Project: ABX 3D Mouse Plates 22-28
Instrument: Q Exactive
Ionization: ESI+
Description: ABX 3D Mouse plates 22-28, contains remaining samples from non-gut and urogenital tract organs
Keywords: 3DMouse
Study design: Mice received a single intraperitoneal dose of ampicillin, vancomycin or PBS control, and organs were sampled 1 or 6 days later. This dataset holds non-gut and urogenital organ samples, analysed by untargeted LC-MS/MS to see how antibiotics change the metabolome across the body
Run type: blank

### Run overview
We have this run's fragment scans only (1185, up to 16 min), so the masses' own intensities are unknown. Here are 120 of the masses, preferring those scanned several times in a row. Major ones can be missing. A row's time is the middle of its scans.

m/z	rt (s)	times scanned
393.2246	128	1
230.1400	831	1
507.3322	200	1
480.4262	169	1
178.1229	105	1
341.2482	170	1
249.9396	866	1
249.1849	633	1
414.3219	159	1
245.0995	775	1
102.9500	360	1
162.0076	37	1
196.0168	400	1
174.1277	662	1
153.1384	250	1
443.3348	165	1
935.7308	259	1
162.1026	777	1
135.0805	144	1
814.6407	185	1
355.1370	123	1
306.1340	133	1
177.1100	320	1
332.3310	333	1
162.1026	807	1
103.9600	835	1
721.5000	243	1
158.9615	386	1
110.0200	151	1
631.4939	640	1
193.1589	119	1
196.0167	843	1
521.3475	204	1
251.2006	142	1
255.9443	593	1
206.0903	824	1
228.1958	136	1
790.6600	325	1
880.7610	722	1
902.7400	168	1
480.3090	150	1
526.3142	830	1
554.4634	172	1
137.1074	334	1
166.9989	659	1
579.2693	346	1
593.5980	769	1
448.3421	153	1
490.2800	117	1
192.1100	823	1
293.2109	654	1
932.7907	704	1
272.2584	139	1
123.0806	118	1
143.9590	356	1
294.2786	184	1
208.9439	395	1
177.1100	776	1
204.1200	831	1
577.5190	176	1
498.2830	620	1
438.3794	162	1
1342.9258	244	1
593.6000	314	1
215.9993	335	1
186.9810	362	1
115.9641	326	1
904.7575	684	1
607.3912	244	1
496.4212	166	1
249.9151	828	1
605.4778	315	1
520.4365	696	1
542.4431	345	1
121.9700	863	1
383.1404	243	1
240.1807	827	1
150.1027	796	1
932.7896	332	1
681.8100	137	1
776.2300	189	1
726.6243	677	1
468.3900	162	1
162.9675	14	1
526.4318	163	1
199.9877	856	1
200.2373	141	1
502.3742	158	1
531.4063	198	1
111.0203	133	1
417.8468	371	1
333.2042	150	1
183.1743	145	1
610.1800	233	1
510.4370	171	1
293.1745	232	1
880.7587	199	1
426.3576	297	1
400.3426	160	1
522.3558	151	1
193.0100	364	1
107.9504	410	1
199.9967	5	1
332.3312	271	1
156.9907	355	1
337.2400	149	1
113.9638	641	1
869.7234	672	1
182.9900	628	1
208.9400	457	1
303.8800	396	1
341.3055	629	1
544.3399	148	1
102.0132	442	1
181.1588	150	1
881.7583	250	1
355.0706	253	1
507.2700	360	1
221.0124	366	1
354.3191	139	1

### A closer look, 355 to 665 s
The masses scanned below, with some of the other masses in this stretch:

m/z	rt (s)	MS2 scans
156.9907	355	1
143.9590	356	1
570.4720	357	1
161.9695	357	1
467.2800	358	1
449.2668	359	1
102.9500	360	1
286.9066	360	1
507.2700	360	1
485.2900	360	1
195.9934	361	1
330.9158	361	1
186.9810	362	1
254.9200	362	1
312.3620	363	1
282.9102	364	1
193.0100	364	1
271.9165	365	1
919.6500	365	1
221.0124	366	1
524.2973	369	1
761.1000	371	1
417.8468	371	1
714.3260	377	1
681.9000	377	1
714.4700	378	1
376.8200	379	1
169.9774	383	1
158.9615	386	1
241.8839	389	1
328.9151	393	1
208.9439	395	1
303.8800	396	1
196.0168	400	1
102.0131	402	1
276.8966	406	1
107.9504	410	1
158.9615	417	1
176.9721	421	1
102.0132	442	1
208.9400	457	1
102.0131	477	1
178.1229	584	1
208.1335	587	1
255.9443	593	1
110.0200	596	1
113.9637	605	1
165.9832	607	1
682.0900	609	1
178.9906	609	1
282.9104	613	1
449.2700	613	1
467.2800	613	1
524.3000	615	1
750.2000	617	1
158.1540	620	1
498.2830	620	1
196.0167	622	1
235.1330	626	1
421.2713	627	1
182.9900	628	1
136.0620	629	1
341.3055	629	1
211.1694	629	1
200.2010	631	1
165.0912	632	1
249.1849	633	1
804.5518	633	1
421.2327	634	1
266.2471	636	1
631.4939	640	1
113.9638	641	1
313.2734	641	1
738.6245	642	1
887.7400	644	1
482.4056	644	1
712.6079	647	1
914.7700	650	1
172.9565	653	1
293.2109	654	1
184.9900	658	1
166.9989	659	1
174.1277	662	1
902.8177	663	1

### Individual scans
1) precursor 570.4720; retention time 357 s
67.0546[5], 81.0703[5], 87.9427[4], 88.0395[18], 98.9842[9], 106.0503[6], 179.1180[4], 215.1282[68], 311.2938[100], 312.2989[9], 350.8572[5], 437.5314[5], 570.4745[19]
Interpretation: Small ions: 106.0503 C3H8NO3+, 88.0395 C3H6NO2+, 81.0703 C6H9+. Candidate ion formulas, none certain: C33H64NO6+ 0.67.

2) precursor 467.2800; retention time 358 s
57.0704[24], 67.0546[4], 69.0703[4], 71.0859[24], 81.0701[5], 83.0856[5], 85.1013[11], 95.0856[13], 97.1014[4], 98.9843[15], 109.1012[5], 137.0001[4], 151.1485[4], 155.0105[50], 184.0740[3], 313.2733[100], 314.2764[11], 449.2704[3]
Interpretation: Best ion formula, uncertain: C22H44O8P+. (p = 0.68)

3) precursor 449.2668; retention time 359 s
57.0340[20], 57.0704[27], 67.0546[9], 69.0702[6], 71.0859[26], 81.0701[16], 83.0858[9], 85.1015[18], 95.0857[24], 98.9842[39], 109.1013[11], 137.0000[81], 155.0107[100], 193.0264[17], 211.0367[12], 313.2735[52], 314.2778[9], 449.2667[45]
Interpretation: Small ions: 95.0857 C7H11+, 85.1015 C6H13+, 71.0859 C5H11+, 57.0704 C4H9+, 57.0340 C3H5O+. Candidate ion formulas, none certain: C22H42O7P+ 0.37.

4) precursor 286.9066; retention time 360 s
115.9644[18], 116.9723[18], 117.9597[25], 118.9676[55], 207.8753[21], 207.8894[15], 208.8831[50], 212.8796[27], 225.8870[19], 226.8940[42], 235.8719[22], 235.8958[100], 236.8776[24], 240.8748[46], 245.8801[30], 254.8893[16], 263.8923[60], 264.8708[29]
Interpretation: Likely inorganic or metal-containing ion. (p = 0.80)

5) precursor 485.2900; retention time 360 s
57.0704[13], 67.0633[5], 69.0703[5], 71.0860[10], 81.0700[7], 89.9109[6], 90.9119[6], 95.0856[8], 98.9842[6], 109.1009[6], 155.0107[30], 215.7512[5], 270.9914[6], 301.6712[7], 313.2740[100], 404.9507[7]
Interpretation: Tentatively the lipid LPG 16:0 (C22H45O9P, [M+H]+). (p = 0.67)

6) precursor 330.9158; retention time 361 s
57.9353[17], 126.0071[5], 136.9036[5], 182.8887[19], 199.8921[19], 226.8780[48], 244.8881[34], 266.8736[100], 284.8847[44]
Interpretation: Likely inorganic or metal-containing ion. (p = 0.80)

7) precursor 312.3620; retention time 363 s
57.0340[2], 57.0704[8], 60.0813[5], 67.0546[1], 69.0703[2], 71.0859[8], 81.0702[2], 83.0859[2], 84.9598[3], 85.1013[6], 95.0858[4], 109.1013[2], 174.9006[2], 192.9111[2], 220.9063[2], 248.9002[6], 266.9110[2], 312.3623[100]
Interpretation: Best ion formula, uncertain: C21H46N+. (p = 0.76)

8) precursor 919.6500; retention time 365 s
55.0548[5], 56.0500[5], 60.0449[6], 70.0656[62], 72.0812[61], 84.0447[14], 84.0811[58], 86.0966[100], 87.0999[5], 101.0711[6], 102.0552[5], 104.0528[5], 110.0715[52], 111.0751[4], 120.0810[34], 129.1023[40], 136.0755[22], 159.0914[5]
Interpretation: Small ions: 110.0715 C5H8N3+, 86.0966 C5H12N+, 84.0811 C5H10N+, 72.0812 C4H10N+, 70.0656 C4H8N+.

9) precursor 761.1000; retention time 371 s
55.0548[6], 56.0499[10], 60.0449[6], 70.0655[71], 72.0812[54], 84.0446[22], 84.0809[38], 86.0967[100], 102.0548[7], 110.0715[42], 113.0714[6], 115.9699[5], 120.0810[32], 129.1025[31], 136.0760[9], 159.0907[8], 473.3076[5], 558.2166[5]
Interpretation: Small ions: 110.0715 C5H8N3+, 86.0967 C5H12N+, 84.0809 C5H10N+, 72.0812 C4H10N+, 70.0655 C4H8N+.

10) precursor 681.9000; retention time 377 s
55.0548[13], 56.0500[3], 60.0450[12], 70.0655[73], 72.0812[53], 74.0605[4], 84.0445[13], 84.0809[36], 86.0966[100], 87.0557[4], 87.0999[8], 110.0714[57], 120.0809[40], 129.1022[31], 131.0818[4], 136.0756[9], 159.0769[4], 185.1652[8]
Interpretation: Small ions: 120.0809 C8H10N+, 110.0714 C5H8N3+, 86.0966 C5H12N+, 72.0812 C4H10N+, 70.0655 C4H8N+.

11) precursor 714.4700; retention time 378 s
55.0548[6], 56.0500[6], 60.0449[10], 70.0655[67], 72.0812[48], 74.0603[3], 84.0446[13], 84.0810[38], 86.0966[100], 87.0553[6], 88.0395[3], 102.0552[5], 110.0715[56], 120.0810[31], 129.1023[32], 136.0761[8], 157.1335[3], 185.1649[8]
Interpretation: Small ions: 110.0715 C5H8N3+, 86.0966 C5H12N+, 84.0810 C5H10N+, 72.0812 C4H10N+, 70.0655 C4H8N+. Candidate ion formulas, none certain: C40H64N3O8+ 0.08.

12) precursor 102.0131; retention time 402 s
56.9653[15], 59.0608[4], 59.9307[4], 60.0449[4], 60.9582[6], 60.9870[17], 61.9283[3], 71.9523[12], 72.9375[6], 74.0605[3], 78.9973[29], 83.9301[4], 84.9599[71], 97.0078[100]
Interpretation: Likely inorganic or metal-containing ion. (p = 0.80)

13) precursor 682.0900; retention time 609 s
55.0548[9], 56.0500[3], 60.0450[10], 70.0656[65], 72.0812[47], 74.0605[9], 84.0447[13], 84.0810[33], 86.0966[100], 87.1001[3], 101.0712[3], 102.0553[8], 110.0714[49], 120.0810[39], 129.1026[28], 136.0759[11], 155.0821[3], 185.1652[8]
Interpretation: Small ions: 120.0810 C8H10N+, 110.0714 C5H8N3+, 86.0966 C5H12N+, 72.0812 C4H10N+, 70.0656 C4H8N+.

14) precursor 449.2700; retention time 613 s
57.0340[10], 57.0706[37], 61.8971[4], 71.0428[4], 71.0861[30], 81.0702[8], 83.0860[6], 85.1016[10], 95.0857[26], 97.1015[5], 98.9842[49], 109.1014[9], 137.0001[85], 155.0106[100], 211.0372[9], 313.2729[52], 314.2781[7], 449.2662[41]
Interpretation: Small ions: 95.0857 C7H11+, 85.1016 C6H13+, 71.0861 C5H11+, 57.0706 C4H9+, 57.0340 C3H5O+.

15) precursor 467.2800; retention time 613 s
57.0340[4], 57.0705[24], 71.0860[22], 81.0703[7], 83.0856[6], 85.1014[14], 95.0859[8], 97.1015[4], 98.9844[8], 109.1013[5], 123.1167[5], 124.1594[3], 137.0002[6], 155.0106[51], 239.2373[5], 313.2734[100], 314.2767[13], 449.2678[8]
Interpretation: Best ion formula, uncertain: C22H44O8P+. (p = 0.68) Class: Glycerophospholipids.

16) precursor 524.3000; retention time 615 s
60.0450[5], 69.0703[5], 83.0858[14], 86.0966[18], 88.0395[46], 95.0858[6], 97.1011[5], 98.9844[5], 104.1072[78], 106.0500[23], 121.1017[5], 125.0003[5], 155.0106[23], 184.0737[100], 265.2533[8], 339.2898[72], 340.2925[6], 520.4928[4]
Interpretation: Fragments: 184.0737 C5H15NO4P+, 104.1072 C5H14NO+. Probably LPS 18:1, C24H46NO9P, as [M+H]+. (p = 0.90)

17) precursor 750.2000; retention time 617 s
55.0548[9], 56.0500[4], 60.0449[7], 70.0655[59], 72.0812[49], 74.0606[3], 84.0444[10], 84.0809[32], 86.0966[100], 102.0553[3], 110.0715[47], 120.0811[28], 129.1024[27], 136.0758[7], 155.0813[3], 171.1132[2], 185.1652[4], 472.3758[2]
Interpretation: Small ions: 110.0715 C5H8N3+, 86.0966 C5H12N+, 84.0809 C5H10N+, 72.0812 C4H10N+, 70.0655 C4H8N+.

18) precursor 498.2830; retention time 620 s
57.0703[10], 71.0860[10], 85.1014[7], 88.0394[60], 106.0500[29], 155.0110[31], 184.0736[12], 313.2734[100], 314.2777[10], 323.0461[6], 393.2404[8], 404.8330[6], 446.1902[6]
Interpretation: Tentatively the lipid LPS 16:0 (C22H44NO9P, [M+H]+). (p = 0.54)

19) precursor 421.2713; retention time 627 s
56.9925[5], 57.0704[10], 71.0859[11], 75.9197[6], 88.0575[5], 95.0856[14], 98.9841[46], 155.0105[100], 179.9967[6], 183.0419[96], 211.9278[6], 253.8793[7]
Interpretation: Best ion formula, uncertain: C21H42O6P+. (p = 0.58)

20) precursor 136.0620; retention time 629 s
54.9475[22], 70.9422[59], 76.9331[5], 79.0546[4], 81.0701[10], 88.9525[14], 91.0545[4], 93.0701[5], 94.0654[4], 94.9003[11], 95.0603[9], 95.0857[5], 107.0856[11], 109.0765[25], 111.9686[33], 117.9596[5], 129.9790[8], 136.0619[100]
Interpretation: Likely inorganic or metal-containing ion. (p = 0.80)

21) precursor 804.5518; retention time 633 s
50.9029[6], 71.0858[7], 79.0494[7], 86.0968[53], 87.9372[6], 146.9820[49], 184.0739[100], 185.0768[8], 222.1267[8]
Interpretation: Peaks explained: 146.9820 C2H5NaO4P+, 86.0968 C5H12N+, 71.0858 C5H11+. Best ion formula, uncertain: C44H80NNaO8P+. (p = 0.87)

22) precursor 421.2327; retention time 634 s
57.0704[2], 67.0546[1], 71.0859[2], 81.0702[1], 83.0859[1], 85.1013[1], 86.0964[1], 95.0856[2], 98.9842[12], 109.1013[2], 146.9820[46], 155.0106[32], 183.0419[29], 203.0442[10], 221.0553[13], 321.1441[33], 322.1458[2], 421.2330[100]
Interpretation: Peaks explained: 321.1441 C12H27NaO6P+, 221.0553 C6H15NaO5P+, 203.0442 C6H13NaO4P+, 146.9820 C2H5NaO4P+. [M+Na]+ of C18H39O7P; probably Tri(butoxyethyl)phosphate, CCCCOCCOP(=O)(OCCOCCCC)OCCOCCCC or a near isomer. (p = 0.80).
Possible structures for C18H39O7P [M+Na]+ (probability): 0.42 Tri(butoxyethyl)phosphate, CCCCOCCOP(=O)(OCCOCCCC)OCCOCCCC; 0.03 tris[2-(2-methylpropoxy)ethyl] phosphate, CC(C)COCCOP(=O)(OCCOCC(C)C)OCCOCC(C)C; 0.55 none of these

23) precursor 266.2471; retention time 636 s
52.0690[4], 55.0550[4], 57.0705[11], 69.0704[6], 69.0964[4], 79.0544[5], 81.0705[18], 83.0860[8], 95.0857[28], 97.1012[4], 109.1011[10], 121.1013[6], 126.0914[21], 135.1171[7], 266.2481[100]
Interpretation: Assigned product ions: 126.0914 C7H12NO+, 95.0857 C7H11+. Ion formula C17H32NO+; adduct and structure open. (p = 0.93)

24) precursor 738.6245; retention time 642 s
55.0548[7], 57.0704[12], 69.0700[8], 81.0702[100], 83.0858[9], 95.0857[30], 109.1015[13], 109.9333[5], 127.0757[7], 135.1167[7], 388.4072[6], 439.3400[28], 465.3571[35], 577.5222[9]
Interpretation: Assigned product ions: 465.3571 C28H49O5+, 109.1015 C8H13+, 95.0857 C7H11+, 83.0858 C6H11+, 81.0702 C6H9+, 57.0704 C4H9+. Best ion formula, uncertain: C44H84NO7+.

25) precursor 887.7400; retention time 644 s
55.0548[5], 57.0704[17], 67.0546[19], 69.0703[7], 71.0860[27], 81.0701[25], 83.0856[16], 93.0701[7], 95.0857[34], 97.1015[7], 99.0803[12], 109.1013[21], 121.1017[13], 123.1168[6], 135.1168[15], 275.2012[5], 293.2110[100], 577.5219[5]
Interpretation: Small ions: 109.1013 C8H13+, 95.0857 C7H11+, 81.0701 C6H9+, 71.0860 C5H11+, 67.0546 C5H7+.

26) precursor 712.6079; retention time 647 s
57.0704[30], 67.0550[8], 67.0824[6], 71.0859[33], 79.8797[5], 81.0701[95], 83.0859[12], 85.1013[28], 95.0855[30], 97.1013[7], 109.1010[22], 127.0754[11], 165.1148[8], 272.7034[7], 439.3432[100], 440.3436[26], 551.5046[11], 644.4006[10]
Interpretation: Assigned product ions: 439.3432 C26H47O5+, 81.0701 C6H9+. Best ion formula, uncertain: C42H82NO7+.

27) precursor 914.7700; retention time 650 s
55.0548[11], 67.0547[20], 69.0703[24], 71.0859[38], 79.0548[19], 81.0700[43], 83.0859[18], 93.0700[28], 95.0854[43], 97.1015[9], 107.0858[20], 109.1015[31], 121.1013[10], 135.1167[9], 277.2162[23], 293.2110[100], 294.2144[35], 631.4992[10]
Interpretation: Small ions: 109.1015 C8H13+, 95.0854 C7H11+, 93.0700 C7H9+, 81.0700 C6H9+, 71.0859 C5H11+.

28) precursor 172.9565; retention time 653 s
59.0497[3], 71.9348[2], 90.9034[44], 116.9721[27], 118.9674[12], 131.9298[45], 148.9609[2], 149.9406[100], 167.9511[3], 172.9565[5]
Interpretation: Likely inorganic or metal-containing ion. (p = 0.80)

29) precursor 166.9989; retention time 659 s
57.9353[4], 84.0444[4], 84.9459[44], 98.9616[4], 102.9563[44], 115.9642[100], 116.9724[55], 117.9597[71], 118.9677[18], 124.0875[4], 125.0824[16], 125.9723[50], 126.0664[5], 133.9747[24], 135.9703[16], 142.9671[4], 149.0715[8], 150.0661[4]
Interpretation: Likely inorganic or metal-containing ion. (p = 0.80)

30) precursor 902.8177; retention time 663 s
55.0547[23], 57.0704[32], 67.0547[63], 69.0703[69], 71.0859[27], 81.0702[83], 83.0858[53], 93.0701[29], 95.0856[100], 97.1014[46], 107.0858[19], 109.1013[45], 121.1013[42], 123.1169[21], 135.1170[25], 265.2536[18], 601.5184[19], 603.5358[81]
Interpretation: Level 3: TG 54:3 | C57H104O6 | [M+NH4]+.

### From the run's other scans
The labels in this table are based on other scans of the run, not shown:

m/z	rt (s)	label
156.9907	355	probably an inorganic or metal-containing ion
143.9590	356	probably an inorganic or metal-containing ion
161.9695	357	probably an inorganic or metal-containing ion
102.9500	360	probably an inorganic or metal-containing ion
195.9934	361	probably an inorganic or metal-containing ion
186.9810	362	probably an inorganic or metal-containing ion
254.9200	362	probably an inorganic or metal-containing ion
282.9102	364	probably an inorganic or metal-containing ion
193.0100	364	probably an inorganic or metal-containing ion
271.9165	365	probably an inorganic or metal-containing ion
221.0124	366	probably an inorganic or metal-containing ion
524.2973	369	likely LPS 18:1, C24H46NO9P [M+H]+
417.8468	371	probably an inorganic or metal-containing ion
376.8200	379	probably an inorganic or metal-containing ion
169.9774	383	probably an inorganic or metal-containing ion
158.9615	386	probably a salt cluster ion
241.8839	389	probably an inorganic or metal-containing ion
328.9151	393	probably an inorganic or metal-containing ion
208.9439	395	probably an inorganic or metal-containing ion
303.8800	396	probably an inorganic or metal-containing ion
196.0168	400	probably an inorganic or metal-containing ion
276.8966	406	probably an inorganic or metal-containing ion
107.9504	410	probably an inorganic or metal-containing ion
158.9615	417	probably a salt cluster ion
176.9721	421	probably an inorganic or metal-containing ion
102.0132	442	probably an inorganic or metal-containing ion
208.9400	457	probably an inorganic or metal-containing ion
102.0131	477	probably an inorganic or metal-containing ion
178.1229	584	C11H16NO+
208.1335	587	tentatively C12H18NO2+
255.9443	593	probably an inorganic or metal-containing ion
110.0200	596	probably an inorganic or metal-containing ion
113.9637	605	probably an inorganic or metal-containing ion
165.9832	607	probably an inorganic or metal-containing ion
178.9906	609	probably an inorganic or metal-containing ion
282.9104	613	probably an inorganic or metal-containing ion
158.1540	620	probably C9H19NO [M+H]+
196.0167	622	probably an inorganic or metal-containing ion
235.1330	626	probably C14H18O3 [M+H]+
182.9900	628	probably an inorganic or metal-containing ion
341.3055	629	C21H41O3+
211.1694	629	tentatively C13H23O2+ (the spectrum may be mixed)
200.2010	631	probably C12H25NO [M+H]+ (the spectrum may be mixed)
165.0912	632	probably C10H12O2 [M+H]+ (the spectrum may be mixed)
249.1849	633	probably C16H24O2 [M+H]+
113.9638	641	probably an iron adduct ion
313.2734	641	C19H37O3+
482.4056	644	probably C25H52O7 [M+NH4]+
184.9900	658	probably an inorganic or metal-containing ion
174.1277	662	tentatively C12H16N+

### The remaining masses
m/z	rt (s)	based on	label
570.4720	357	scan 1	unknown
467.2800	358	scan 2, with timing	probably [M+H-H2O]+ of the molecule that gives 485.2900 (tentatively LPG 16:0)
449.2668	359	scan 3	unknown
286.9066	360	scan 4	probably an inorganic or metal-containing ion
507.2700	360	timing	probably [M+Na]+ of the molecule that gives 485.2900 (tentatively LPG 16:0)
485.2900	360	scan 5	tentatively LPG 16:0, C22H45O9P [M+H]+
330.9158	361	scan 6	probably an inorganic or metal-containing ion
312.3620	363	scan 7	tentatively C21H46N+
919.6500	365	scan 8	unknown
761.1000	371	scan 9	unknown
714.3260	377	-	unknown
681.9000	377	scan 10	unknown
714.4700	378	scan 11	unknown
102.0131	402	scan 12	probably an inorganic or metal-containing ion
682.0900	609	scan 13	unknown
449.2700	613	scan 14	unknown
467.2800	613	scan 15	tentatively C22H44O8P+
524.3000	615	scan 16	likely LPS 18:1, C24H46NO9P [M+H]+
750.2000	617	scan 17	unknown
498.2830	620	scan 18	tentatively LPS 16:0, C22H44NO9P [M+H]+
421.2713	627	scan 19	tentatively C21H42O6P+
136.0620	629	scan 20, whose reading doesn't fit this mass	unknown
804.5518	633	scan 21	tentatively C44H80NNaO8P+
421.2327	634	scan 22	likely Tri(butoxyethyl)phosphate or an isomer, C18H39O7P [M+Na]+, usually a lab contaminant
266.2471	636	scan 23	C17H32NO+
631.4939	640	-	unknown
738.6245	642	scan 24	tentatively C44H84NO7+
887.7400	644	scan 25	unknown
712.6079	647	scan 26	tentatively C42H82NO7+
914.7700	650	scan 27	unknown
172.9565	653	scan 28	probably an inorganic or metal-containing ion
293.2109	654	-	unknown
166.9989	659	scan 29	probably an inorganic or metal-containing ion
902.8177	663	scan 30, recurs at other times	TG 54:3, C57H104O6 [M+NH4]+ (perhaps background, or a peak's tail)

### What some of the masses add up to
- At 360 s, 3 masses probably come from one molecule, tentatively LPG 16:0 (C22H45O9P): 485.2900 [M+H]+, 507.2700 [M+Na]+ and 467.2800 [M+H-H2O]+.